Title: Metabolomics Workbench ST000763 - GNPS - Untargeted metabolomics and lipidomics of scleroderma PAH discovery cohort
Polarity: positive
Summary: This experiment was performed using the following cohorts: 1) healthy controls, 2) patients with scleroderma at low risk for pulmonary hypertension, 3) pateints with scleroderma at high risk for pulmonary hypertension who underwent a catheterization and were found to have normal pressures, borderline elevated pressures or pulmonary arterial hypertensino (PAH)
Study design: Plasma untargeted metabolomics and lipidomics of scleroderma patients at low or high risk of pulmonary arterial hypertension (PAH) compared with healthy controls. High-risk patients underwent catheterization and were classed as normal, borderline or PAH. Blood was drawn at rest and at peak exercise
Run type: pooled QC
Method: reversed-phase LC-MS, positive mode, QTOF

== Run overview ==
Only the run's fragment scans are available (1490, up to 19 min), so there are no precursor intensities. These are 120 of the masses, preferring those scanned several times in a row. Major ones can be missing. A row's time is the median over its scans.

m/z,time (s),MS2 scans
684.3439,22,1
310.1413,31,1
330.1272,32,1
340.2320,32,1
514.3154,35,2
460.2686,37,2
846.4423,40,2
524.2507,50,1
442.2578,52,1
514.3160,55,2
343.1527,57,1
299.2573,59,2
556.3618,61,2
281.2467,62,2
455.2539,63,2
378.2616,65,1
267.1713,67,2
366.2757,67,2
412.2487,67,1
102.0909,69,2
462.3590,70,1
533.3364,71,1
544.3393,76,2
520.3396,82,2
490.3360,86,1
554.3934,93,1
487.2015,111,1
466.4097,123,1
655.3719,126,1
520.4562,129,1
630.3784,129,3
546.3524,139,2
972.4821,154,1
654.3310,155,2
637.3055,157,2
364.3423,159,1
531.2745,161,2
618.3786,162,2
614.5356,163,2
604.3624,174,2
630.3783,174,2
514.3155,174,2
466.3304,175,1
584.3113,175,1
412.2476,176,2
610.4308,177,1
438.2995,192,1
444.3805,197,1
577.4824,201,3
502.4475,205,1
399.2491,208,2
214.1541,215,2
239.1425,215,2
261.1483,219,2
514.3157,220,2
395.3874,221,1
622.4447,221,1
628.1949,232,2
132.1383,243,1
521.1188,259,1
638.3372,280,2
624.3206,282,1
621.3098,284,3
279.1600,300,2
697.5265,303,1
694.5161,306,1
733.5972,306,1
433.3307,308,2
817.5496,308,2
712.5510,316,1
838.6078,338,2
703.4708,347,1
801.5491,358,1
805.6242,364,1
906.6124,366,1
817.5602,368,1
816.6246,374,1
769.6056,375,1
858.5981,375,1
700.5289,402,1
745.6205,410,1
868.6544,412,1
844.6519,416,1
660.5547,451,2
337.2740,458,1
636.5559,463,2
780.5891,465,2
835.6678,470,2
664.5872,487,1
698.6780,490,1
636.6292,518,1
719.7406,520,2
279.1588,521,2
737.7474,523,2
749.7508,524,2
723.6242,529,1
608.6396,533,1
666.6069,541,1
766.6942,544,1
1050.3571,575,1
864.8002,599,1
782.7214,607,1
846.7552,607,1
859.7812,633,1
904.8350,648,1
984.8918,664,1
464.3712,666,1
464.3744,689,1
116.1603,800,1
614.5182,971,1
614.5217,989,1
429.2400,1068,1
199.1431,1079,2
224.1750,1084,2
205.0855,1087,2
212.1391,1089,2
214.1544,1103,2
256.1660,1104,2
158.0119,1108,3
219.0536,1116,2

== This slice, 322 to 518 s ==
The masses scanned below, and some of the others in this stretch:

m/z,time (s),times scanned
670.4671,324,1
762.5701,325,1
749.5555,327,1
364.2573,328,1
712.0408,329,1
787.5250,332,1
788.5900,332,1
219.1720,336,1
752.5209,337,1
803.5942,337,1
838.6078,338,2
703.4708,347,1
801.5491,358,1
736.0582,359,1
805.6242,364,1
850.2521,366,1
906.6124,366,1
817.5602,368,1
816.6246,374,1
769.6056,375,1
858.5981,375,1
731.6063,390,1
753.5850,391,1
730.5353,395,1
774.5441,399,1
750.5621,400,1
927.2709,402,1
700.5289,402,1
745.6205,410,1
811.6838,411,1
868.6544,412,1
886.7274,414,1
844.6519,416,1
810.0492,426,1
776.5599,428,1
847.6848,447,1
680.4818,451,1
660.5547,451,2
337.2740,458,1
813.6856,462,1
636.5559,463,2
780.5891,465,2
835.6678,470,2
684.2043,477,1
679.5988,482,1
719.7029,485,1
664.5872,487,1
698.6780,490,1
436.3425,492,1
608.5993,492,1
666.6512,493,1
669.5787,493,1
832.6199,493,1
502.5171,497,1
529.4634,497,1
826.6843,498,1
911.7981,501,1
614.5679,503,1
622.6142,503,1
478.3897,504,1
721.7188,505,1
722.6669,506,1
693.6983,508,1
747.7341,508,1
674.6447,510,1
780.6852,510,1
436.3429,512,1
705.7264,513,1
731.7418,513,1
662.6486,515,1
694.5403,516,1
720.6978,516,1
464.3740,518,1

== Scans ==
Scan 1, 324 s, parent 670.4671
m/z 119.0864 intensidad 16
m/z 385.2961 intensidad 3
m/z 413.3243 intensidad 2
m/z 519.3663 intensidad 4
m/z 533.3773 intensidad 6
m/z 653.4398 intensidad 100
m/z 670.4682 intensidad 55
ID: C40H64NO7+; most likely C40H60O7 as [M+NH4]+. No structure assigned.
Peak formulas, by exact mass:
670.4682 C40H64NO7+ precursor
653.4398 C40H61O7+ (NH3 lost)
119.0864 C9H11+

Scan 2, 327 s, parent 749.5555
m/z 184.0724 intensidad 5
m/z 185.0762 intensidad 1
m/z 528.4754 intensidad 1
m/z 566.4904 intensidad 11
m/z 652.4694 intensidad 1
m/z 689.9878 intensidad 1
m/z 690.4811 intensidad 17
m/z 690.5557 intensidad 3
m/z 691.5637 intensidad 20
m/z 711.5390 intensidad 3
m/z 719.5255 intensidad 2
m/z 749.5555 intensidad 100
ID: Ion formula C41H79N2NaO6P+; adduct and structure open. Likely class: Sphingolipids.
Peak formulas, by exact mass:
749.5555 C41H79N2NaO6P+ precursor
711.5390 C38H77N2NaO6P+ (C3H2 lost)
690.5557 C40H78NNaO4P+ (CHNO2 lost)
690.4811 C38H70NNaO6P+ (C3H9N lost)

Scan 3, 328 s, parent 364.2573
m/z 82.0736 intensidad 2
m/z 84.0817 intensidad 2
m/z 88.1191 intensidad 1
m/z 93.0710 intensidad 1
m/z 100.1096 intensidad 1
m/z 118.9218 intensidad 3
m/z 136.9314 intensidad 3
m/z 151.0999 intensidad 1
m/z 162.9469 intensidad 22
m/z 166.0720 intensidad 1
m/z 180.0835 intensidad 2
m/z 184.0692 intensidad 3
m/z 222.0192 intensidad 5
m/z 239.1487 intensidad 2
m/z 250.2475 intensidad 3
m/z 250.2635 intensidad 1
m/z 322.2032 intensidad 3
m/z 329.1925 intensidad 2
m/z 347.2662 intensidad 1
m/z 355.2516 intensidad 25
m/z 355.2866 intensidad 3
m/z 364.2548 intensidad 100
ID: Low-mass fragments fit 93.0710 C7H9+, 84.0817 C5H10N+. No formula scored well. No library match.

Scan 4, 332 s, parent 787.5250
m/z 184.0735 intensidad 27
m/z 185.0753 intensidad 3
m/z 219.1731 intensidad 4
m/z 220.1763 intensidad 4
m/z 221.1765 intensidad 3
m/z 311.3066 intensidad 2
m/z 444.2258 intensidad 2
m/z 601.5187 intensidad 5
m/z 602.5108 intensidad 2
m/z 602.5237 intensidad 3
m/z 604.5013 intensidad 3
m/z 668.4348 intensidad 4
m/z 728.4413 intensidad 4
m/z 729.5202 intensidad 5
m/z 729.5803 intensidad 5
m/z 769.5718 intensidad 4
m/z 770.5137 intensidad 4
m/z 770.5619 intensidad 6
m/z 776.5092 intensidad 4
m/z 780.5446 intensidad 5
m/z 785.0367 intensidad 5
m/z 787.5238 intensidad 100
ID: Tentatively the lipid PS 35:4 (C41H72NO10P, [M+NH4]+).
Peak formulas, by exact mass:
787.5238 C41H76N2O10P+ precursor
729.5202 C39H74N2O8P+ (C2H2O2 lost)
311.3066 C19H39N2O+
219.1731 C15H23O+
184.0735 C5H15NO4P+

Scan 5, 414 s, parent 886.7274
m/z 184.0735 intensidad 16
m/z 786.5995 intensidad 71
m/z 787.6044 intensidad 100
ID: C51H101NO8P+; most likely C51H100NO8P as [M+H]+. No structure assigned.
Peak formulas, by exact mass:
786.5995 C44H85NO8P+ (C7H16 lost)
184.0735 C5H15NO4P+

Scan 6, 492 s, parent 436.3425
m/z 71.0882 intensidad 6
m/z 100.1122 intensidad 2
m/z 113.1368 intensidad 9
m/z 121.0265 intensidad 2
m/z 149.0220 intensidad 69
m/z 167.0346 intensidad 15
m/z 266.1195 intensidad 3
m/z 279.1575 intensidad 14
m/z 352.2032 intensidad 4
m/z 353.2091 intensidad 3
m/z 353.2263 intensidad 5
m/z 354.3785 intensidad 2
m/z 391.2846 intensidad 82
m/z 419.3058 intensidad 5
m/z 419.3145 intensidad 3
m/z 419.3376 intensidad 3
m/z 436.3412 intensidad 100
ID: C26H46NO4+; most likely C26H42O4 as [M+NH4]+. No structure assigned. Likely class: Benzene and substituted derivatives. A better scan would help confirm this.
Peak formulas, by exact mass:
436.3412 C26H46NO4+ precursor
391.2846 C24H39O4+ (C2H7N lost)
279.1575 C16H23O4+ (C10H23N lost)
167.0346 C8H7O4+

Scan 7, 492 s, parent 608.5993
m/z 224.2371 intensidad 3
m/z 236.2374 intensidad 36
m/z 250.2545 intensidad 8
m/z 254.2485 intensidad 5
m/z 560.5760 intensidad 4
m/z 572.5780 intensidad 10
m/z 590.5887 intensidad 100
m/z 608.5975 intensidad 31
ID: Tentatively the lipid Cer 39:1;O2 (C39H77NO3, [M+H]+).
Peak formulas, by exact mass:
608.5975 C39H78NO3+ precursor
590.5887 C39H76NO2+ (H2O lost)
572.5780 C39H74NO+ (2 H2O lost)
254.2485 C16H32NO+
250.2545 C17H32N+
236.2374 C16H30N+

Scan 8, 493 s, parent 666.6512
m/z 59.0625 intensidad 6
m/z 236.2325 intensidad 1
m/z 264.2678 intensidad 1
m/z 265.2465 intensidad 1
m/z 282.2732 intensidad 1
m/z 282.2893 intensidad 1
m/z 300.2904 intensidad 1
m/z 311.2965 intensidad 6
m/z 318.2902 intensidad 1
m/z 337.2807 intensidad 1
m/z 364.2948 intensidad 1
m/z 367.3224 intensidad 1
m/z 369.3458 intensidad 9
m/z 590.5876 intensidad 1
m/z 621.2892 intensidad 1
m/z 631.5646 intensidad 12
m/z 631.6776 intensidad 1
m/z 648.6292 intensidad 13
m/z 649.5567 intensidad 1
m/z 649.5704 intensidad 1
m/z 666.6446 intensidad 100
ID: Likely inorganic or metal-containing ion. A better scan would help confirm this.

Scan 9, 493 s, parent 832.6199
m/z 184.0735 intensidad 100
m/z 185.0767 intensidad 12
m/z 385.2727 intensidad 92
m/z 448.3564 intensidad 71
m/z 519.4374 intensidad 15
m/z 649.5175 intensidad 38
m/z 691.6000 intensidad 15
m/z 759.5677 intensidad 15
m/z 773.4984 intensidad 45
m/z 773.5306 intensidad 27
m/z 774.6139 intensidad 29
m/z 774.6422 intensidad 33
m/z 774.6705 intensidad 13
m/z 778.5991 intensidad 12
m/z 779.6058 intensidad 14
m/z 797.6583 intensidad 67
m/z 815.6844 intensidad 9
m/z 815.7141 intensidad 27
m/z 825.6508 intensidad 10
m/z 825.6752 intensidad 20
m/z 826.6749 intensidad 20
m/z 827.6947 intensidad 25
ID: Ion formula C49H87NO7P+; adduct and structure open. A better scan would help confirm this.

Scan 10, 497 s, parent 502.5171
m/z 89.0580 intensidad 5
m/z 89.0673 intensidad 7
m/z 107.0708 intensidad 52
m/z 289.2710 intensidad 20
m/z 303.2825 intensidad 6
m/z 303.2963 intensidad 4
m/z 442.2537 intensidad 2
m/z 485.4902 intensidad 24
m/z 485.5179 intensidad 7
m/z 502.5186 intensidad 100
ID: Losses from the precursor: NH3 to 485.4902. Low-mass fragments fit 107.0708 C4H11O3+. No formula scored well. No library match.

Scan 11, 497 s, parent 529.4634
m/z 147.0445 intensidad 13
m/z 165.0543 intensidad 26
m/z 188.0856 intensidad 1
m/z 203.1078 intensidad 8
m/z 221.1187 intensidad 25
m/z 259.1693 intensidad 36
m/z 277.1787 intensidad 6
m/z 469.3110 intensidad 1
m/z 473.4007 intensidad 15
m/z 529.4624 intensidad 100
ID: Tentatively CCCCCCCCCCCCCCCCCCOC(=O)C=Cc1cc(C(C)(C)C)c(O)c(C(C)(C)C)c1 or a related isomer (C35H60O3, [M+H]+).
Peak formulas, by exact mass:
529.4624 C35H61O3+ precursor
473.4007 C31H53O3+ (C4H8 lost)
277.1787 C17H25O3+
259.1693 C17H23O2+
221.1187 C13H17O3+
203.1078 C13H15O2+
165.0543 C9H9O3+
147.0445 C9H7O2+

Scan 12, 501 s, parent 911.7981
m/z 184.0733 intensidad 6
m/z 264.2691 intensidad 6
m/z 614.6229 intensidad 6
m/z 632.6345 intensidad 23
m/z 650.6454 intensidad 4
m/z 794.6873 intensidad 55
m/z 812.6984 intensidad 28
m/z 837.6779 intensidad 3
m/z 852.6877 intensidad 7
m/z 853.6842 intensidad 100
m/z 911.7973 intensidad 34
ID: Tentative composition C54H107N2O8+.
Peak formulas, by exact mass:
911.7973 C54H107N2O8+ precursor
812.6984 C48H94NO8+ (C6H13N lost)
794.6873 C48H92NO7+ (C6H15NO lost)
632.6345 C42H82NO2+
614.6229 C42H80NO+
264.2691 C18H34N+

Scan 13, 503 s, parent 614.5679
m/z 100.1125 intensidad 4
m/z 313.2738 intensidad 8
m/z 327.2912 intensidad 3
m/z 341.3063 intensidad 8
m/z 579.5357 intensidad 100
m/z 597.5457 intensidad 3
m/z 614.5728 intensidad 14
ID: Tentative composition C37H76NO5+.
Peak formulas, by exact mass:
614.5728 C37H76NO5+ precursor
579.5357 C37H71O4+ (H2O + NH3 lost)
341.3063 C21H41O3+
313.2738 C19H37O3+

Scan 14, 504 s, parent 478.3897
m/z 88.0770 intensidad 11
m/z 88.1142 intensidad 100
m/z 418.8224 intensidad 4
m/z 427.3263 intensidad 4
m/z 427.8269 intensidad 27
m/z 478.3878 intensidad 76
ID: Tentative composition C29H52NO4+. A better scan would help confirm this. Much of the strong signal is not assigned to this ion.

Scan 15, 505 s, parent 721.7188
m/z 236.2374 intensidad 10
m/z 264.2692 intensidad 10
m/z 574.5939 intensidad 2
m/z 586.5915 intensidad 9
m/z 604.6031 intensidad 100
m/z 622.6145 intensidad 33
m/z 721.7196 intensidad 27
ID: Tentative formulas, best first: C46H93N2O3+, score 0.31. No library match.

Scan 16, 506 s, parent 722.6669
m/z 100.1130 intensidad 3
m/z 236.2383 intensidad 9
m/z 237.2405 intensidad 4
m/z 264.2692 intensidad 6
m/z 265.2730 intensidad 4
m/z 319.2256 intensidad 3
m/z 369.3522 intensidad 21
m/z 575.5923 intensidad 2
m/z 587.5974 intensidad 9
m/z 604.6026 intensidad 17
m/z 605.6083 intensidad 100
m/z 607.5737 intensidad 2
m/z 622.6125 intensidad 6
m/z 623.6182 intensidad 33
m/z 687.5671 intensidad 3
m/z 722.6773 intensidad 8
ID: Tentative composition C45H88NO5+.
Peak formulas, by exact mass:
622.6125 C40H80NO3+ (C5H8O2 lost)
604.6026 C40H78NO2+ (C5H10O3 lost)
369.3522 C27H45+
264.2692 C18H34N+
236.2383 C16H30N+

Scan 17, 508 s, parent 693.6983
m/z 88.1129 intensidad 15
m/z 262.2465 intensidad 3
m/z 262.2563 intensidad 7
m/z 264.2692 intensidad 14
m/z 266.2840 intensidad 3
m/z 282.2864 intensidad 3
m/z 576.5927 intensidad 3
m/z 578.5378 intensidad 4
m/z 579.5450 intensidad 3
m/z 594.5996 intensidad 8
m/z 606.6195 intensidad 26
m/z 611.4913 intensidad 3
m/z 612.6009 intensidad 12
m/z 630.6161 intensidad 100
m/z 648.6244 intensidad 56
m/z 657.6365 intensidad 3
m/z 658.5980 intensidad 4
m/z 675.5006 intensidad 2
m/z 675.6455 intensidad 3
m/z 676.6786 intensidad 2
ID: Likely inorganic or metal-containing ion.

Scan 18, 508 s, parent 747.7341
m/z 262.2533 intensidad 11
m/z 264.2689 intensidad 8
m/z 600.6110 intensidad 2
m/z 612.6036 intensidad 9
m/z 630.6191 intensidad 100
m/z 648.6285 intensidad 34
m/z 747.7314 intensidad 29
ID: Tentatively the lipid Cer 48:3;O2 (C48H91NO3, [M+NH4]+).
Peak formulas, by exact mass:
747.7314 C48H95N2O3+ precursor
648.6285 C42H82NO3+ (C6H13N lost)
630.6191 C42H80NO2+ (C6H15NO lost)
264.2689 C18H34N+
262.2533 C18H32N+

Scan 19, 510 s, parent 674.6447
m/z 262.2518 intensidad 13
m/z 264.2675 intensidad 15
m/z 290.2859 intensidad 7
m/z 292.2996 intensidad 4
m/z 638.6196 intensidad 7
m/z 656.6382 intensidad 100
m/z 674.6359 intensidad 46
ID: Tentatively the lipid Cer 44:3;O2 (C44H83NO3, [M+H]+).
Peak formulas, by exact mass:
656.6382 C44H82NO2+ (H2O lost)
290.2859 C20H36N+
264.2675 C18H34N+
262.2518 C18H32N+

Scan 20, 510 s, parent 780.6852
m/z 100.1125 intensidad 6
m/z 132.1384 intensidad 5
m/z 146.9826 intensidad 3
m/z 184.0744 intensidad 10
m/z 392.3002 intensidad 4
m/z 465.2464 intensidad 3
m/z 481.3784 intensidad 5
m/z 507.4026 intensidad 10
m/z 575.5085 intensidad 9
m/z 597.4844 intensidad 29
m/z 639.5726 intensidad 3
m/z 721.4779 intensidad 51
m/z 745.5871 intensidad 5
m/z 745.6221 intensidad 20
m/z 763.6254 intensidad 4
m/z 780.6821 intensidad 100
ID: Low-mass fragments fit 132.1384 C7H18NO+, 100.1125 C6H14N+. No formula scored well. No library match.

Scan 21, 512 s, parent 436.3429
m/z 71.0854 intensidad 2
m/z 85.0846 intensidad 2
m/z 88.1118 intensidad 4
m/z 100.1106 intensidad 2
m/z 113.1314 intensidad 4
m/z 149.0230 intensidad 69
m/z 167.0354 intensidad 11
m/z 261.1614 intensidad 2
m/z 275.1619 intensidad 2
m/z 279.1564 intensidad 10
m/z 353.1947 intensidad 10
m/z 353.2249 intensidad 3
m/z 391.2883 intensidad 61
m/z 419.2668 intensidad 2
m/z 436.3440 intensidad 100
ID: Tentative composition C26H46NO4+. A better scan would help confirm this.

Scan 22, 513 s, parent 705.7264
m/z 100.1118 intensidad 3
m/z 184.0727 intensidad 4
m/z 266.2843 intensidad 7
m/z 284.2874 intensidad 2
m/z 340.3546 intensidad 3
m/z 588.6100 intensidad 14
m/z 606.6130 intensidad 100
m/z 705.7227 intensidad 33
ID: Tentative formulas, best first: C51H93+, score 0.15; C46H93N2O2+, score 0.11. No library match.

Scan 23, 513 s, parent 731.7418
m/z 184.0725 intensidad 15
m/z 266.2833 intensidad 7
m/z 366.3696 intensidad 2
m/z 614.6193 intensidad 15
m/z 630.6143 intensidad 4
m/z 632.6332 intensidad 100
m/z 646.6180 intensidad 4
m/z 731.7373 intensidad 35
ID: Tentative formulas, best first: C48H95N2O2+, score 0.31. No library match.

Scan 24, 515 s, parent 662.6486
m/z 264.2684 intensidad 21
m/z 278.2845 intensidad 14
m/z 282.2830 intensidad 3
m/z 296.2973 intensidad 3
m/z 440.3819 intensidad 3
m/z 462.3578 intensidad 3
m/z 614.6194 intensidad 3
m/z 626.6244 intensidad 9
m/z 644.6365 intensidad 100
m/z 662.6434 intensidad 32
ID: Tentatively the lipid Cer 43:2;O2 (C43H83NO3, [M+H]+).
Peak formulas, by exact mass:
662.6434 C43H84NO3+ precursor
644.6365 C43H82NO2+ (H2O lost)
626.6244 C43H80NO+ (2 H2O lost)
278.2845 C19H36N+
264.2684 C18H34N+

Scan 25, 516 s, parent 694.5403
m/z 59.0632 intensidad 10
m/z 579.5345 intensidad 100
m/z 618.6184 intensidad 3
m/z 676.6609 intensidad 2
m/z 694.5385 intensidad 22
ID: Ion formula C37H77NO8P+; adduct and structure open. Another ion of the same compound would help confirm this.

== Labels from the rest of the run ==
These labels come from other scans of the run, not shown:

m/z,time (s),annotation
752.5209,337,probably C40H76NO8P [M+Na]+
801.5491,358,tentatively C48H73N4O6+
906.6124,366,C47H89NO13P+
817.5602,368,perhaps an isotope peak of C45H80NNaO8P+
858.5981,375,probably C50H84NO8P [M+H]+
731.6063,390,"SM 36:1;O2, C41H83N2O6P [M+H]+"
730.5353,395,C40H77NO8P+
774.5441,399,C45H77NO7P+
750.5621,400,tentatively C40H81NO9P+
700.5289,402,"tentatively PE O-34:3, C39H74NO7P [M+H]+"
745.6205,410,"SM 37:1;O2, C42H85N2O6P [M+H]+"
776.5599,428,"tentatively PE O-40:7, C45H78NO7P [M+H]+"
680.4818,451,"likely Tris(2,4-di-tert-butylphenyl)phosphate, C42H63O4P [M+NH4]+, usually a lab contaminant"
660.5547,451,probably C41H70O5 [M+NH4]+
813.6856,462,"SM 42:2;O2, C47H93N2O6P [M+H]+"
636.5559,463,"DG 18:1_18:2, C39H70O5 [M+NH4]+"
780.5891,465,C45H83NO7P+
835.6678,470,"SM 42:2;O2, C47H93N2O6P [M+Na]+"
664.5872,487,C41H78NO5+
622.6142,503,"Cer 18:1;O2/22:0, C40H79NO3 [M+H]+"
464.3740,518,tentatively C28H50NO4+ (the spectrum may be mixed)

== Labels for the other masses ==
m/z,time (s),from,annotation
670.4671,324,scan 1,probably C40H60O7 [M+NH4]+
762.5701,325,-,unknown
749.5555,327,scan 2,C41H79N2NaO6P+
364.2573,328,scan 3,unknown
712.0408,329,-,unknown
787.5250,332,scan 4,"tentatively PS 35:4, C41H72NO10P [M+NH4]+"
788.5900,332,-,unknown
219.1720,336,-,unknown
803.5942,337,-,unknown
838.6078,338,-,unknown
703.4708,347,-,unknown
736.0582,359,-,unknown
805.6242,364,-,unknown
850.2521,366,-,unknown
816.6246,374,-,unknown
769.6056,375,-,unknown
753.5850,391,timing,probably [M+Na]+ of the molecule that gives 731.6063 (SM 36:1;O2)
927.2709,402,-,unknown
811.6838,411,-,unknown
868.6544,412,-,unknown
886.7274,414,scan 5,probably C51H100NO8P [M+H]+
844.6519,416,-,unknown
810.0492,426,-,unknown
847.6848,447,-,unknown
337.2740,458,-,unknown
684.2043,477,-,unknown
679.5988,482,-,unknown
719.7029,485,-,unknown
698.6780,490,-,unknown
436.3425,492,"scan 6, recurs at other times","probably C26H42O4 [M+NH4]+ (perhaps background, or a peak's tail)"
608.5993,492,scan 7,"tentatively Cer 39:1;O2, C39H77NO3 [M+H]+"
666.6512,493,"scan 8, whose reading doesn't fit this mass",unknown
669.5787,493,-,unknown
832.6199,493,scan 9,probably C49H87NO7P+
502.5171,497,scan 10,unknown
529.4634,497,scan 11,"tentatively CCCCCCCCCCCCCCCCCCOC(=O)C=Cc1cc(C(C)(C)C)c(O)c(C(C)(C)C)c1 or an isomer, C35H60O3 [M+H]+, usually a lab contaminant"
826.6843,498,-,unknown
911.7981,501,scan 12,tentatively C54H107N2O8+
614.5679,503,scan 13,tentatively C37H76NO5+
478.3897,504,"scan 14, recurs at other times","tentatively C29H52NO4+ (the spectrum may be mixed) (perhaps background, or a peak's tail)"
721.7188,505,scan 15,unknown
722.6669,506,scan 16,tentatively C45H88NO5+
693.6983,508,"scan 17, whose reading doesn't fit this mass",unknown
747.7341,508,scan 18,"tentatively Cer 48:3;O2, C48H91NO3 [M+NH4]+"
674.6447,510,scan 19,"tentatively Cer 44:3;O2, C44H83NO3 [M+H]+"
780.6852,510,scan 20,unknown
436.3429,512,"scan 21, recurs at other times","tentatively C26H46NO4+ (perhaps background, or a peak's tail)"
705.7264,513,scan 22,unknown
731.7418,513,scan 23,unknown
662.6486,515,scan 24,"tentatively Cer 43:2;O2, C43H83NO3 [M+H]+"
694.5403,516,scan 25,probably C37H77NO8P+
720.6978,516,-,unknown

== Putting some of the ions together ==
- At 390 s, 2 masses probably come from one molecule, SM 36:1;O2 (C41H83N2O6P): 731.6063 [M+H]+ and 753.5850 [M+Na]+.